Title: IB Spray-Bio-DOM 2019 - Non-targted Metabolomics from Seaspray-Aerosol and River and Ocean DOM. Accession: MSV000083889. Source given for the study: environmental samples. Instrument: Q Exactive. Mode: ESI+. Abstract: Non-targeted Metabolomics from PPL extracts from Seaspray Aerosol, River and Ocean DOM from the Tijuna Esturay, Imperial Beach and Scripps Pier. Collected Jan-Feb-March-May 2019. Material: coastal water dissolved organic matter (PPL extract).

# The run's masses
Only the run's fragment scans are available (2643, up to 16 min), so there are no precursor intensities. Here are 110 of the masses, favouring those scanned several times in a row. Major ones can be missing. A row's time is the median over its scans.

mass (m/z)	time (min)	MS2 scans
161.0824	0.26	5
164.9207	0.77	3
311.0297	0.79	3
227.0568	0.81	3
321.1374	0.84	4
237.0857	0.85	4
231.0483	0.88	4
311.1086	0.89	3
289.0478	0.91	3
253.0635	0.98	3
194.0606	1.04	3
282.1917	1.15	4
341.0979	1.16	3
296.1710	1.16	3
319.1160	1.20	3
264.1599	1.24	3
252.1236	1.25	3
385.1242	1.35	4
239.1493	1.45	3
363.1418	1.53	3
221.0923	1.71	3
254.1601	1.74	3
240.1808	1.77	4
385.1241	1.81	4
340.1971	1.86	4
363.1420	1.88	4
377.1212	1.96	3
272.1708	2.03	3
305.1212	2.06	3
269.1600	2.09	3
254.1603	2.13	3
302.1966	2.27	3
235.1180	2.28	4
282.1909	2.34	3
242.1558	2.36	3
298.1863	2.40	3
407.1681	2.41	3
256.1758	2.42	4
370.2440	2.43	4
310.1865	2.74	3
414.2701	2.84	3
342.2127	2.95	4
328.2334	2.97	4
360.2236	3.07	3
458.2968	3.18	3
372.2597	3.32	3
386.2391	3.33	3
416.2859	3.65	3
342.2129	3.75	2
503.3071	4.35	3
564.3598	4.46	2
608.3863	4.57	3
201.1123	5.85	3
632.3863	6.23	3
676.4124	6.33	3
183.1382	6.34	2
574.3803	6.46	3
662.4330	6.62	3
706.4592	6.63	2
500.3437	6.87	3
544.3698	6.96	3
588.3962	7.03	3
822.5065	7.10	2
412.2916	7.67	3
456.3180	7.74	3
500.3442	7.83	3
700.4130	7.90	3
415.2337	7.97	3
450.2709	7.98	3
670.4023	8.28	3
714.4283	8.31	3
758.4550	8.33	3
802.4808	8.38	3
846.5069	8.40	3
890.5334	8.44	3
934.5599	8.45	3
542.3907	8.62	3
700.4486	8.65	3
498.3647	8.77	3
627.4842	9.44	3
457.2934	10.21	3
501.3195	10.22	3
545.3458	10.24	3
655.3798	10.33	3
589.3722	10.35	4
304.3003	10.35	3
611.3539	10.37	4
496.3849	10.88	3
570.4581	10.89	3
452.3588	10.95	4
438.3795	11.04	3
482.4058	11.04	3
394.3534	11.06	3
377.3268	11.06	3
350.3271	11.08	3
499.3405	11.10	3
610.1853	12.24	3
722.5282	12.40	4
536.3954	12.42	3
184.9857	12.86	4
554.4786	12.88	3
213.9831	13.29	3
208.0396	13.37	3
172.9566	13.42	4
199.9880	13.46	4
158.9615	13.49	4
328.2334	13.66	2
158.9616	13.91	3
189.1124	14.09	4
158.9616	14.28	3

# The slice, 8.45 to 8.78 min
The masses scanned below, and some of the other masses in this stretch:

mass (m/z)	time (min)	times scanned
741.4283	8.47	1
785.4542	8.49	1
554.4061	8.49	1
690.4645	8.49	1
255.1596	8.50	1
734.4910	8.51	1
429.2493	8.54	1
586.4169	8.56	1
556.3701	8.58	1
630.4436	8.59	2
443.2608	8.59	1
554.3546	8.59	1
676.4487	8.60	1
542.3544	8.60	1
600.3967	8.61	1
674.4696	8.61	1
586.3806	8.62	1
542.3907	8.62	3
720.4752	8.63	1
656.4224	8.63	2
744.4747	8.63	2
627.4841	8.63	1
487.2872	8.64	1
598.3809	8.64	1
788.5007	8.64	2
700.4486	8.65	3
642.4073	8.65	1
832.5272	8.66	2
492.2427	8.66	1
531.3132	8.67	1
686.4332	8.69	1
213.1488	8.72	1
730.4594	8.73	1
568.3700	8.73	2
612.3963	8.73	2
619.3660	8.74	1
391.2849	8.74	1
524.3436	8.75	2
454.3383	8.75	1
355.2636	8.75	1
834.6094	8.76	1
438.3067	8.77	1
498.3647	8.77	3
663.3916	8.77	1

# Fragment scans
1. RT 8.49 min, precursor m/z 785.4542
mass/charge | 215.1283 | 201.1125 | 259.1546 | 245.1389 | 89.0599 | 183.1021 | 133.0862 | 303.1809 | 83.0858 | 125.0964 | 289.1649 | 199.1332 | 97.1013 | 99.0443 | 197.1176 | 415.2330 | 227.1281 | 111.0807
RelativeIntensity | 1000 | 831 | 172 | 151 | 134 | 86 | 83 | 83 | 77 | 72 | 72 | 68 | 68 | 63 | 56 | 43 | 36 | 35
Best ion formula, uncertain: C37H69O17+. This ion alone may not settle the call.
Peaks: 83.0858 C6H11+ | 89.0599 C4H9O2+ | 97.1013 C7H13+ | 99.0443 C5H7O2+ | 125.0964 C8H13O+ | 183.1021 C10H15O3+ | 197.1176 C11H17O3+ | 199.1332 C11H19O3+ | 201.1125 C10H17O4+ | 215.1283 C11H19O4+ | 245.1389 C12H21O5+ | 259.1546 C13H23O5+ | 289.1649 C14H25O6+ | 303.1809 C15H27O6+ | 415.2330 C21H35O8+

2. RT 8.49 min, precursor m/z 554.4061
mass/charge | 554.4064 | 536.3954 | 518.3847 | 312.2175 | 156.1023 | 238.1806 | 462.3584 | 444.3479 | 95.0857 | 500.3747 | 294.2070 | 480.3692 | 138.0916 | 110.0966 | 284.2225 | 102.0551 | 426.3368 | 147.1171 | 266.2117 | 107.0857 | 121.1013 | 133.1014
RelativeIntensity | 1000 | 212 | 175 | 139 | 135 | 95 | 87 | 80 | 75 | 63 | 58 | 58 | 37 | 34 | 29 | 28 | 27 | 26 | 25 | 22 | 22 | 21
The ion is C31H56NO7+.
Peaks: 95.0857 C7H11+ | 102.0551 C4H8NO2+ | 107.0857 C8H11+ | 110.0966 C7H12N+ | 121.1013 C9H13+ | 138.0916 C8H12NO+ | 147.1171 C11H15+ | 156.1023 C8H14NO2+ | 238.1806 C14H24NO2+ | 266.2117 C16H28NO2+ | 284.2225 C16H30NO3+ | 294.2070 C17H28NO3+ | 312.2175 C17H30NO4+ | 426.3368 C28H44NO2+ | 444.3479 C28H46NO3+ | 462.3584 C28H48NO4+ (C3H8O3 lost) | 480.3692 C28H50NO5+ (C3H6O2 lost) | 500.3747 C31H50NO4+ (3 H2O lost) | 518.3847 C31H52NO5+ (2 H2O lost) | 536.3954 C31H54NO6+ (H2O lost) | 554.4064 C31H56NO7+ (precursor)

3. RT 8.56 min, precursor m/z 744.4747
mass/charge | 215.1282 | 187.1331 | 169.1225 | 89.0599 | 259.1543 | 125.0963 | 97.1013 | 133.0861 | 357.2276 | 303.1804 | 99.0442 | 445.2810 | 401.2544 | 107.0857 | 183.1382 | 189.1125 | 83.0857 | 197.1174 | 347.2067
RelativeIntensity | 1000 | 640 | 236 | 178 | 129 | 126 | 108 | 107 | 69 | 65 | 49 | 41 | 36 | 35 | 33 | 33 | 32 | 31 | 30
Tentative formulas, best first: C35H70NO15+ 0.86. Top candidate: [M+NH4]+ of C35H66O15. If C35H70NO15+: assigned product ions: 357.2276 C19H33O6+, 303.1804 C15H27O6+, 259.1543 C13H23O5+, 215.1282 C11H19O4+, 187.1331 C10H19O3+, 169.1225 C10H17O2+, 125.0963 C8H13O+, 99.0442 C5H7O2+, 97.1013 C7H13+, 89.0599 C4H9O2+.

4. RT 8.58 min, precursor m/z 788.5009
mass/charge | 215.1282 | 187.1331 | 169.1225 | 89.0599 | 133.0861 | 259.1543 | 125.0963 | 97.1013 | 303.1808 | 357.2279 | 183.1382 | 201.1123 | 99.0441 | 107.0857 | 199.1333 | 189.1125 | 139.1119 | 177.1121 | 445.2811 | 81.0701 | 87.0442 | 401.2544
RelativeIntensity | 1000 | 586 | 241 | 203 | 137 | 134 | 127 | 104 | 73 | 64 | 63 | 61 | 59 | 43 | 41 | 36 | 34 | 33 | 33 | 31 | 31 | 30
By mass alone: 169.1225 C10H17O2+, 125.0963 C8H13O+, 99.0441 C5H7O2+, 97.1013 C7H13+, 89.0599 C4H9O2+.

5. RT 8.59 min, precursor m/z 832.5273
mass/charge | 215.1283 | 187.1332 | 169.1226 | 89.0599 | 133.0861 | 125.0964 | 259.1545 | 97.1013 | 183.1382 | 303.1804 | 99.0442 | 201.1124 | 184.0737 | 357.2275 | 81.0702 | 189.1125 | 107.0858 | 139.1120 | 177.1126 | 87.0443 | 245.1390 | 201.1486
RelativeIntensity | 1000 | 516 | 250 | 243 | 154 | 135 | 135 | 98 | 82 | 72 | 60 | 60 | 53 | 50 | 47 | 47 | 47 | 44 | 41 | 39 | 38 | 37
By mass alone: 169.1226 C10H17O2+, 125.0964 C8H13O+, 99.0442 C5H7O2+, 97.1013 C7H13+, 89.0599 C4H9O2+.

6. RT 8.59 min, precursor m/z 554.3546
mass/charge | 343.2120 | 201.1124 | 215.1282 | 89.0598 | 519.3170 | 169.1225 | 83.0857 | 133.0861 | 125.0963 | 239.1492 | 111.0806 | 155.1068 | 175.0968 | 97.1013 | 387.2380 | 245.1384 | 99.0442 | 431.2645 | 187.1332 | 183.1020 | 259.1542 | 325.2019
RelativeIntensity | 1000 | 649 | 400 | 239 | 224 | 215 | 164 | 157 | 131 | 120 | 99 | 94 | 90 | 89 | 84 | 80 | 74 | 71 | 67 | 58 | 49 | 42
C26H52NO11+; most likely C26H48O11 as [M+NH4]+. No structure assigned.
Peaks: 83.0857 C6H11+ | 89.0598 C4H9O2+ | 97.1013 C7H13+ | 99.0442 C5H7O2+ | 111.0806 C7H11O+ | 125.0963 C8H13O+ | 155.1068 C9H15O2+ | 169.1225 C10H17O2+ | 175.0968 C8H15O4+ | 183.1020 C10H15O3+ | 187.1332 C10H19O3+ | 201.1124 C10H17O4+ | 215.1282 C11H19O4+ | 239.1492 C10H23O6+ | 245.1384 C12H21O5+ | 259.1542 C13H23O5+ | 519.3170 C26H47O10+ (H2O + NH3 lost)

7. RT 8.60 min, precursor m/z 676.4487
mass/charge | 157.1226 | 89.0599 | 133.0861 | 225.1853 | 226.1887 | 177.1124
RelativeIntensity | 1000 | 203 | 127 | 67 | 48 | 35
C31H66NO14+; most likely C31H62O14 as [M+NH4]+. No structure assigned. Class: Fatty Acyls.
Ranked candidates for C31H62O14 [M+NH4]+: CCCCCCC(=O)OCCOCCOCCOCCOCCOCCOCCOCCOCCOCCOCCOCCO: 0.48 | something else: 0.52
Peaks: 89.0599 C4H9O2+ | 157.1226 C9H17O2+ | 225.1853 C14H25O2+

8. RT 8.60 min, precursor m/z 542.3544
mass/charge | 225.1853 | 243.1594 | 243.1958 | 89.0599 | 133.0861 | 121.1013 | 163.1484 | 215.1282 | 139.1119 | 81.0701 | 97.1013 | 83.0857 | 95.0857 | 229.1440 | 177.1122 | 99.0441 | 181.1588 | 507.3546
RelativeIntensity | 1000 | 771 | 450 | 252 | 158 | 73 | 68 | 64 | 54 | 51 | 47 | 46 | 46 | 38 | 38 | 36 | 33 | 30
C25H52NO11+; most likely C25H48O11 as [M+NH4]+. No structure assigned.
Peaks: 81.0701 C6H9+ | 83.0857 C6H11+ | 89.0599 C4H9O2+ | 95.0857 C7H11+ | 97.1013 C7H13+ | 121.1013 C9H13+ | 139.1119 C9H15O+ | 163.1484 C12H19+ | 215.1282 C11H19O4+ | 225.1853 C14H25O2+ | 243.1594 C13H23O4+ | 243.1958 C14H27O3+

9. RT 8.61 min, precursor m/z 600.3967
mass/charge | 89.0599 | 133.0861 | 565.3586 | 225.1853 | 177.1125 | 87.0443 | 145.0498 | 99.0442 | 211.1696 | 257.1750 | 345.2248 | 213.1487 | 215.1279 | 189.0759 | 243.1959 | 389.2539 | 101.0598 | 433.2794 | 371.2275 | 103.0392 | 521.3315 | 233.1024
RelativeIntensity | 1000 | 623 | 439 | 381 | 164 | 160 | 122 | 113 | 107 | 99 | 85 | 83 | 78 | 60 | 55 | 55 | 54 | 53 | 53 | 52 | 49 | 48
C28H58NO12+; most likely C28H54O12 as [M+NH4]+. No structure assigned.
Peaks: 87.0443 C4H7O2+ | 89.0599 C4H9O2+ | 99.0442 C5H7O2+ | 101.0598 C5H9O2+ | 103.0392 C4H7O3+ | 145.0498 C6H9O4+ | 189.0759 C8H13O5+ | 211.1696 C13H23O2+ | 213.1487 C12H21O3+ | 215.1279 C11H19O4+ | 225.1853 C14H25O2+ | 233.1024 C10H17O6+ | 243.1959 C14H27O3+ | 257.1750 C14H25O4+ | 371.2275 C16H35O9+ | 521.3315 C26H49O10+ | 565.3586 C28H53O11+ (H2O + NH3 lost)

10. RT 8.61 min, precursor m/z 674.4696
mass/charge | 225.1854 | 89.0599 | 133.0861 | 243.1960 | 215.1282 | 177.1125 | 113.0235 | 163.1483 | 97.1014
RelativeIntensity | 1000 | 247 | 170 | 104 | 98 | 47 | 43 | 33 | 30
C32H68NO13+; most likely C32H64O13 as [M+NH4]+. No structure assigned. Class: Fatty Acyls.
Ranked candidates for C32H64O13 [M+NH4]+: O=C(CCCCCCCCCCCO)OCCOCCOCCOCCOCCOCCOCCOCCOCCOCCO (in silico): 0.12 | O=C(O)CCCCCCCCCCCOCCOCCOCCOCCOCCOCCOCCOCCOCCOCCO (in silico): 0.03 | something else: 0.85
Peaks: 89.0599 C4H9O2+ | 113.0235 C5H5O3+ | 215.1282 C11H19O4+ | 225.1854 C14H25O2+ | 243.1960 C14H27O3+

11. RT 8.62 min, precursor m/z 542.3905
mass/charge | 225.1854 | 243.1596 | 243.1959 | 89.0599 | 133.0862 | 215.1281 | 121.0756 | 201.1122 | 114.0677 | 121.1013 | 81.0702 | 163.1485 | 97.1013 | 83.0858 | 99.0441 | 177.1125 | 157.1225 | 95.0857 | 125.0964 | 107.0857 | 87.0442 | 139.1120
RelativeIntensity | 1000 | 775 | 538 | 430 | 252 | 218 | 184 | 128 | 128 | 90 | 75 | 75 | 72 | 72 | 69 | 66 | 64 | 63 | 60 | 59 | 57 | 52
C26H56NO10+; most likely C26H52O10 as [M+NH4]+. No structure assigned.
Ranked candidates for C26H52O10 [M+NH4]+: O=C(CCCCCCCCCCCO)OCCOCCOCCOCCOCCOCCOCCO (in silico): 0.12 | something else: 0.88
Peaks: 81.0702 C6H9+ | 83.0858 C6H11+ | 87.0442 C4H7O2+ | 89.0599 C4H9O2+ | 95.0857 C7H11+ | 97.1013 C7H13+ | 99.0441 C5H7O2+ | 107.0857 C8H11+ | 121.1013 C9H13+ | 125.0964 C8H13O+ | 139.1120 C9H15O+ | 157.1225 C9H17O2+ | 163.1485 C12H19+ | 201.1122 C10H17O4+ | 215.1281 C11H19O4+ | 225.1854 C14H25O2+ | 243.1596 C13H23O4+ | 243.1959 C14H27O3+

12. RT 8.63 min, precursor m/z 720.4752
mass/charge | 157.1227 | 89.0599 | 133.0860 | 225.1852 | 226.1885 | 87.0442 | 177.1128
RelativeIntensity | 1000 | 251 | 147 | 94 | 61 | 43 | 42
Best ion formula, uncertain: C33H70NO15+. The call may need more than this one scan.
Peaks: 87.0442 C4H7O2+ | 89.0599 C4H9O2+ | 157.1227 C9H17O2+ | 225.1852 C14H25O2+

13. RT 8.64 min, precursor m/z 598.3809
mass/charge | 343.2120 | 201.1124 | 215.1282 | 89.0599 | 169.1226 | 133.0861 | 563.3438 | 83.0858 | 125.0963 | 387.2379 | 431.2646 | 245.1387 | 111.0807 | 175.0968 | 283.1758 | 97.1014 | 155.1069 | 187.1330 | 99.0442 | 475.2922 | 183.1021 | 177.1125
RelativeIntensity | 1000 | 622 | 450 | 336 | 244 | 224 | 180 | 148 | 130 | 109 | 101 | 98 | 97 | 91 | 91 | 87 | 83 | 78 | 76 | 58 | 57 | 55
C28H56NO12+; most likely C28H52O12 as [M+NH4]+. No structure assigned.
Peaks: 83.0858 C6H11+ | 89.0599 C4H9O2+ | 97.1014 C7H13+ | 99.0442 C5H7O2+ | 111.0807 C7H11O+ | 125.0963 C8H13O+ | 155.1069 C9H15O2+ | 169.1226 C10H17O2+ | 175.0968 C8H15O4+ | 183.1021 C10H15O3+ | 187.1330 C10H19O3+ | 201.1124 C10H17O4+ | 215.1282 C11H19O4+ | 245.1387 C12H21O5+ | 283.1758 C12H27O7+ | 563.3438 C28H51O11+ (H2O + NH3 lost)

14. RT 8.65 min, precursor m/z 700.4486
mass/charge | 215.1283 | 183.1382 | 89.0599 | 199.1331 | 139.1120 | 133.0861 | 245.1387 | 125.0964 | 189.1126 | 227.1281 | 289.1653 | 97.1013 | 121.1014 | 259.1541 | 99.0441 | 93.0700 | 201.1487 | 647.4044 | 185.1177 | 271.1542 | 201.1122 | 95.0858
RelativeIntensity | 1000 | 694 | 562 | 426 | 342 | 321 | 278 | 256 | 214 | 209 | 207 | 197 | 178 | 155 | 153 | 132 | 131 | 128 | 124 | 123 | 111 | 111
Best ion formula, uncertain: C33H66NO14+.
Peaks: 89.0599 C4H9O2+ | 93.0700 C7H9+ | 95.0858 C7H11+ | 97.1013 C7H13+ | 99.0441 C5H7O2+ | 121.1014 C9H13+ | 125.0964 C8H13O+ | 139.1120 C9H15O+ | 183.1382 C11H19O2+ | 185.1177 C10H17O3+ | 189.1126 C9H17O4+ | 199.1331 C11H19O3+ | 201.1122 C10H17O4+ | 201.1487 C11H21O3+ | 215.1283 C11H19O4+ | 227.1281 C12H19O4+ | 245.1387 C12H21O5+ | 259.1541 C13H23O5+ | 271.1542 C14H23O5+ | 289.1653 C14H25O6+

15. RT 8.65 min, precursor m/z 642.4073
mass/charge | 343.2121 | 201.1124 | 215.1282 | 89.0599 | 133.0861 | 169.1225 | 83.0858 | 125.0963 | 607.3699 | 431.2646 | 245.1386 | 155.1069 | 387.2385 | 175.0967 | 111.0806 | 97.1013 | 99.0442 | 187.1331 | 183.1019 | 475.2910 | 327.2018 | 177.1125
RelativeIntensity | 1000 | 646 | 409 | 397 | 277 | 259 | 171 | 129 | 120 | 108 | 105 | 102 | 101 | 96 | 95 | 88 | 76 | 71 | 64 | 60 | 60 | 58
Neutral losses: H2O + NH3 to 607.3699. By mass alone: 169.1225 C10H17O2+, 155.1069 C9H15O2+, 125.0963 C8H13O+, 111.0806 C7H11O+, 99.0442 C5H7O2+, 97.1013 C7H13+, 89.0599 C4H9O2+, 83.0858 C6H11+.

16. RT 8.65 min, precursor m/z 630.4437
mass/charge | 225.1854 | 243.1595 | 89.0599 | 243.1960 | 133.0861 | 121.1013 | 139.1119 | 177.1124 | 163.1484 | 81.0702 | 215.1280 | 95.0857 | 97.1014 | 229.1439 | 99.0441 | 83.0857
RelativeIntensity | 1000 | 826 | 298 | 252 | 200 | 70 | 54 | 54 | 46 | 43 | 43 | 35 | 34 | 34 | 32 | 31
C30H64NO12+; most likely C30H60O12 as [M+NH4]+. No structure assigned. A better scan would help confirm this.
Peaks: 81.0702 C6H9+ | 89.0599 C4H9O2+ | 121.1013 C9H13+ | 139.1119 C9H15O+ | 163.1484 C12H19+ | 215.1280 C11H19O4+ | 225.1854 C14H25O2+ | 243.1595 C13H23O4+ | 243.1960 C14H27O3+

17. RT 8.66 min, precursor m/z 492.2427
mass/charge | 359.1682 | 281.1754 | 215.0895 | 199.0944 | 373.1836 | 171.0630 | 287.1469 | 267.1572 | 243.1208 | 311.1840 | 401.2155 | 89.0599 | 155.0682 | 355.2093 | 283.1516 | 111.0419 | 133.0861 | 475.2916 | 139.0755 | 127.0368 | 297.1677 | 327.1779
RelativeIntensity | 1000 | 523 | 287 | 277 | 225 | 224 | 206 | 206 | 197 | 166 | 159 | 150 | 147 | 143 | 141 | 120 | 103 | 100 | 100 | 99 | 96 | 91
By mass alone: 89.0599 C4H9O2+.

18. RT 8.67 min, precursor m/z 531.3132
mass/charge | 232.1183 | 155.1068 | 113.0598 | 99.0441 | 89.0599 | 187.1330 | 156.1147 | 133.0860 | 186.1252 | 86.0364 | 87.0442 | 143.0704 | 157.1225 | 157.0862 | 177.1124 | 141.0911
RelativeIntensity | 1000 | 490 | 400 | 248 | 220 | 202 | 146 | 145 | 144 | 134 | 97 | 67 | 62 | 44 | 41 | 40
By mass alone: 157.1225 C9H17O2+, 155.1068 C9H15O2+, 143.0704 C7H11O3+, 113.0598 C6H9O2+, 99.0441 C5H7O2+, 89.0599 C4H9O2+, 87.0442 C4H7O2+. Tentative formulas, best first: C22H47N2O12+ 0.12.

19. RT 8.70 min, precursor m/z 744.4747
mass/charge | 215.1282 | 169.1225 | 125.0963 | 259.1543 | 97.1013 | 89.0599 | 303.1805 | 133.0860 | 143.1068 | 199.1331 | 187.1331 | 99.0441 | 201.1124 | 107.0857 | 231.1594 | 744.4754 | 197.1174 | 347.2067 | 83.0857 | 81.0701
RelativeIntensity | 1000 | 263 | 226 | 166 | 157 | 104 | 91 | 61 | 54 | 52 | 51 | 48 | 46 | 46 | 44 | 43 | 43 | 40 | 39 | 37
Tentative formulas, best first: C35H70NO15+ 0.84. Top candidate: [M+NH4]+ of C35H66O15. If C35H70NO15+: fragments: 347.2067 C17H31O7+, 303.1805 C15H27O6+, 259.1543 C13H23O5+, 231.1594 C12H23O4+, 215.1282 C11H19O4+, 201.1124 C10H17O4+, 199.1331 C11H19O3+, 197.1174 C11H17O3+, 187.1331 C10H19O3+, 169.1225 C10H17O2+, 143.1068 C8H15O2+, 125.0963 C8H13O+, 107.0857 C8H11+, 99.0441 C5H7O2+, 97.1013 C7H13+, 89.0599 C4H9O2+.

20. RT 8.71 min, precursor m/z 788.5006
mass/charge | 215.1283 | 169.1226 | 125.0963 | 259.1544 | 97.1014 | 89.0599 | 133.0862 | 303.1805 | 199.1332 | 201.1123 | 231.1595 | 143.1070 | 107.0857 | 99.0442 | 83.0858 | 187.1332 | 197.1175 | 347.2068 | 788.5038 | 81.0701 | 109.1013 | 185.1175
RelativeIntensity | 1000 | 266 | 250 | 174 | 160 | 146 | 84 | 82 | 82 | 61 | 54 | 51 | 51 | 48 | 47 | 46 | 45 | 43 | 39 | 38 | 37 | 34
By mass alone: 169.1226 C10H17O2+, 143.1070 C8H15O2+, 125.0963 C8H13O+, 107.0857 C8H11+, 97.1014 C7H13+, 89.0599 C4H9O2+.

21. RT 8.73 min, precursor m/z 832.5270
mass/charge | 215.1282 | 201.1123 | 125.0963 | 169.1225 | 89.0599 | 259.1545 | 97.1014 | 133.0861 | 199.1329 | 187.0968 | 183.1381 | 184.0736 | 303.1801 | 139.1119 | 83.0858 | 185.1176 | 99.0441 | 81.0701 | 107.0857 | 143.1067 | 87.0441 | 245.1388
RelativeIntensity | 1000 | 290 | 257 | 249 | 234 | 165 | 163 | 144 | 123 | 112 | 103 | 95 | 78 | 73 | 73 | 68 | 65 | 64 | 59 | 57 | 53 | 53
By mass alone: 169.1225 C10H17O2+, 143.1067 C8H15O2+, 139.1119 C9H15O+, 125.0963 C8H13O+, 107.0857 C8H11+, 99.0441 C5H7O2+, 97.1014 C7H13+, 89.0599 C4H9O2+, 87.0441 C4H7O2+, 83.0858 C6H11+, 81.0701 C6H9+.

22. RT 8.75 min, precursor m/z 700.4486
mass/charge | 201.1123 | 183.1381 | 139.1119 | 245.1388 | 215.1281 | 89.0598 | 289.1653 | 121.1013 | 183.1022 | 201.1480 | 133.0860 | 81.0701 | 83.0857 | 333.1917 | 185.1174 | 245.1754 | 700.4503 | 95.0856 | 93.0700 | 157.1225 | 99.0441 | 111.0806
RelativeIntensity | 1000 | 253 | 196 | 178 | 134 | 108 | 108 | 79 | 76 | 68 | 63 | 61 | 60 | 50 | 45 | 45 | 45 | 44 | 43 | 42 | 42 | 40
Best ion formula, uncertain: C33H66NO14+.
Peaks: 81.0701 C6H9+ | 83.0857 C6H11+ | 89.0598 C4H9O2+ | 93.0700 C7H9+ | 95.0856 C7H11+ | 99.0441 C5H7O2+ | 121.1013 C9H13+ | 139.1119 C9H15O+ | 157.1225 C9H17O2+ | 183.1022 C10H15O3+ | 183.1381 C11H19O2+ | 185.1174 C10H17O3+ | 201.1123 C10H17O4+ | 201.1480 C11H21O3+ | 215.1281 C11H19O4+ | 245.1388 C12H21O5+ | 245.1754 C13H25O4+ | 289.1653 C14H25O6+ | 333.1917 C16H29O7+ | 700.4503 C33H66NO14+ (precursor)

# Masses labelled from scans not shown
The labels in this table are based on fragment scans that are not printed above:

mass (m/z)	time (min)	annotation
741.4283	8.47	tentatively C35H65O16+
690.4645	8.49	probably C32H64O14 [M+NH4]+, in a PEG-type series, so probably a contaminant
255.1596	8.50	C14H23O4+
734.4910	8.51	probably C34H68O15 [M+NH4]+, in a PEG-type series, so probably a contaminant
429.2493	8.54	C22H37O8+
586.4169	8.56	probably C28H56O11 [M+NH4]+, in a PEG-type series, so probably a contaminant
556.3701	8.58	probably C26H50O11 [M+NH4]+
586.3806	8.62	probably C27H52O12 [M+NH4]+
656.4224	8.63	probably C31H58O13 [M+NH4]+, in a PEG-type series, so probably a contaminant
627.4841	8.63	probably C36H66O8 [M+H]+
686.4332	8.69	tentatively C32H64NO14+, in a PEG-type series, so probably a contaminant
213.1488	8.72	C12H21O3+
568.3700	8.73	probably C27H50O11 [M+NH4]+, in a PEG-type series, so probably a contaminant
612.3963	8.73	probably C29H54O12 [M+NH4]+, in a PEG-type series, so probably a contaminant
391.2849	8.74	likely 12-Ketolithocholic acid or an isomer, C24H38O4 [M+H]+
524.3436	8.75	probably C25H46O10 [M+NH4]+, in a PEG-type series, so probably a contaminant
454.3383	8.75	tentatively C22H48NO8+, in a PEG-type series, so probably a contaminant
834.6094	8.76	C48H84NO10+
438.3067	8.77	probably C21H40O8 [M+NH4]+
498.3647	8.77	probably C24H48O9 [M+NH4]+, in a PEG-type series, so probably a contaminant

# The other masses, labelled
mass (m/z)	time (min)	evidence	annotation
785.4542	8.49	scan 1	tentatively C37H69O17+
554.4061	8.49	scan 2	C31H56NO7+
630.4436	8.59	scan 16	probably C30H60O12 [M+NH4]+, in a PEG-type series, so probably a contaminant
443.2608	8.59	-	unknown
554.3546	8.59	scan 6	probably C26H48O11 [M+NH4]+, in a PEG-type series, so probably a contaminant
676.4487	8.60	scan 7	probably C31H62O14 [M+NH4]+
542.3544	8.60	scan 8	probably C25H48O11 [M+NH4]+
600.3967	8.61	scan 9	probably C28H54O12 [M+NH4]+
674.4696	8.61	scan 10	probably C32H64O13 [M+NH4]+, in a PEG-type series, so probably a contaminant
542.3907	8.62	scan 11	probably C26H52O10 [M+NH4]+, in a PEG-type series, so probably a contaminant
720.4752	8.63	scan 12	tentatively C33H70NO15+
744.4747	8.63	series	likely a PEG-type polymer or detergent, in a series with steps of C2H4O
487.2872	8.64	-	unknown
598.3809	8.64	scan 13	probably C28H52O12 [M+NH4]+, in a PEG-type series, so probably a contaminant
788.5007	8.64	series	likely a PEG-type polymer or detergent, in a series with steps of C2H4O
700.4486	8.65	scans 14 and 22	tentatively C33H66NO14+, in a PEG-type series, so probably a contaminant
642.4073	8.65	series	likely a PEG-type polymer or detergent, in a series with steps of C2H4O
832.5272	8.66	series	likely a PEG-type polymer or detergent, in a series with steps of C2H4O
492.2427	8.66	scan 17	unknown
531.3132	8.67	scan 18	unknown
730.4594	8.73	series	likely a PEG-type polymer or detergent, in a series with steps of C2H4O
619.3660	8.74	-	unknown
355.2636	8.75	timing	probably [M+H-2H2O]+ of the molecule that gives 391.2849 (likely 12-Ketolithocholic acid or an isomer)
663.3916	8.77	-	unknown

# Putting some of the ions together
- At 8.74 min, 2 masses probably come from one molecule, likely 12-Ketolithocholic acid or an isomer (C24H38O4): 391.2849 [M+H]+ and 355.2636 [M+H-2H2O]+.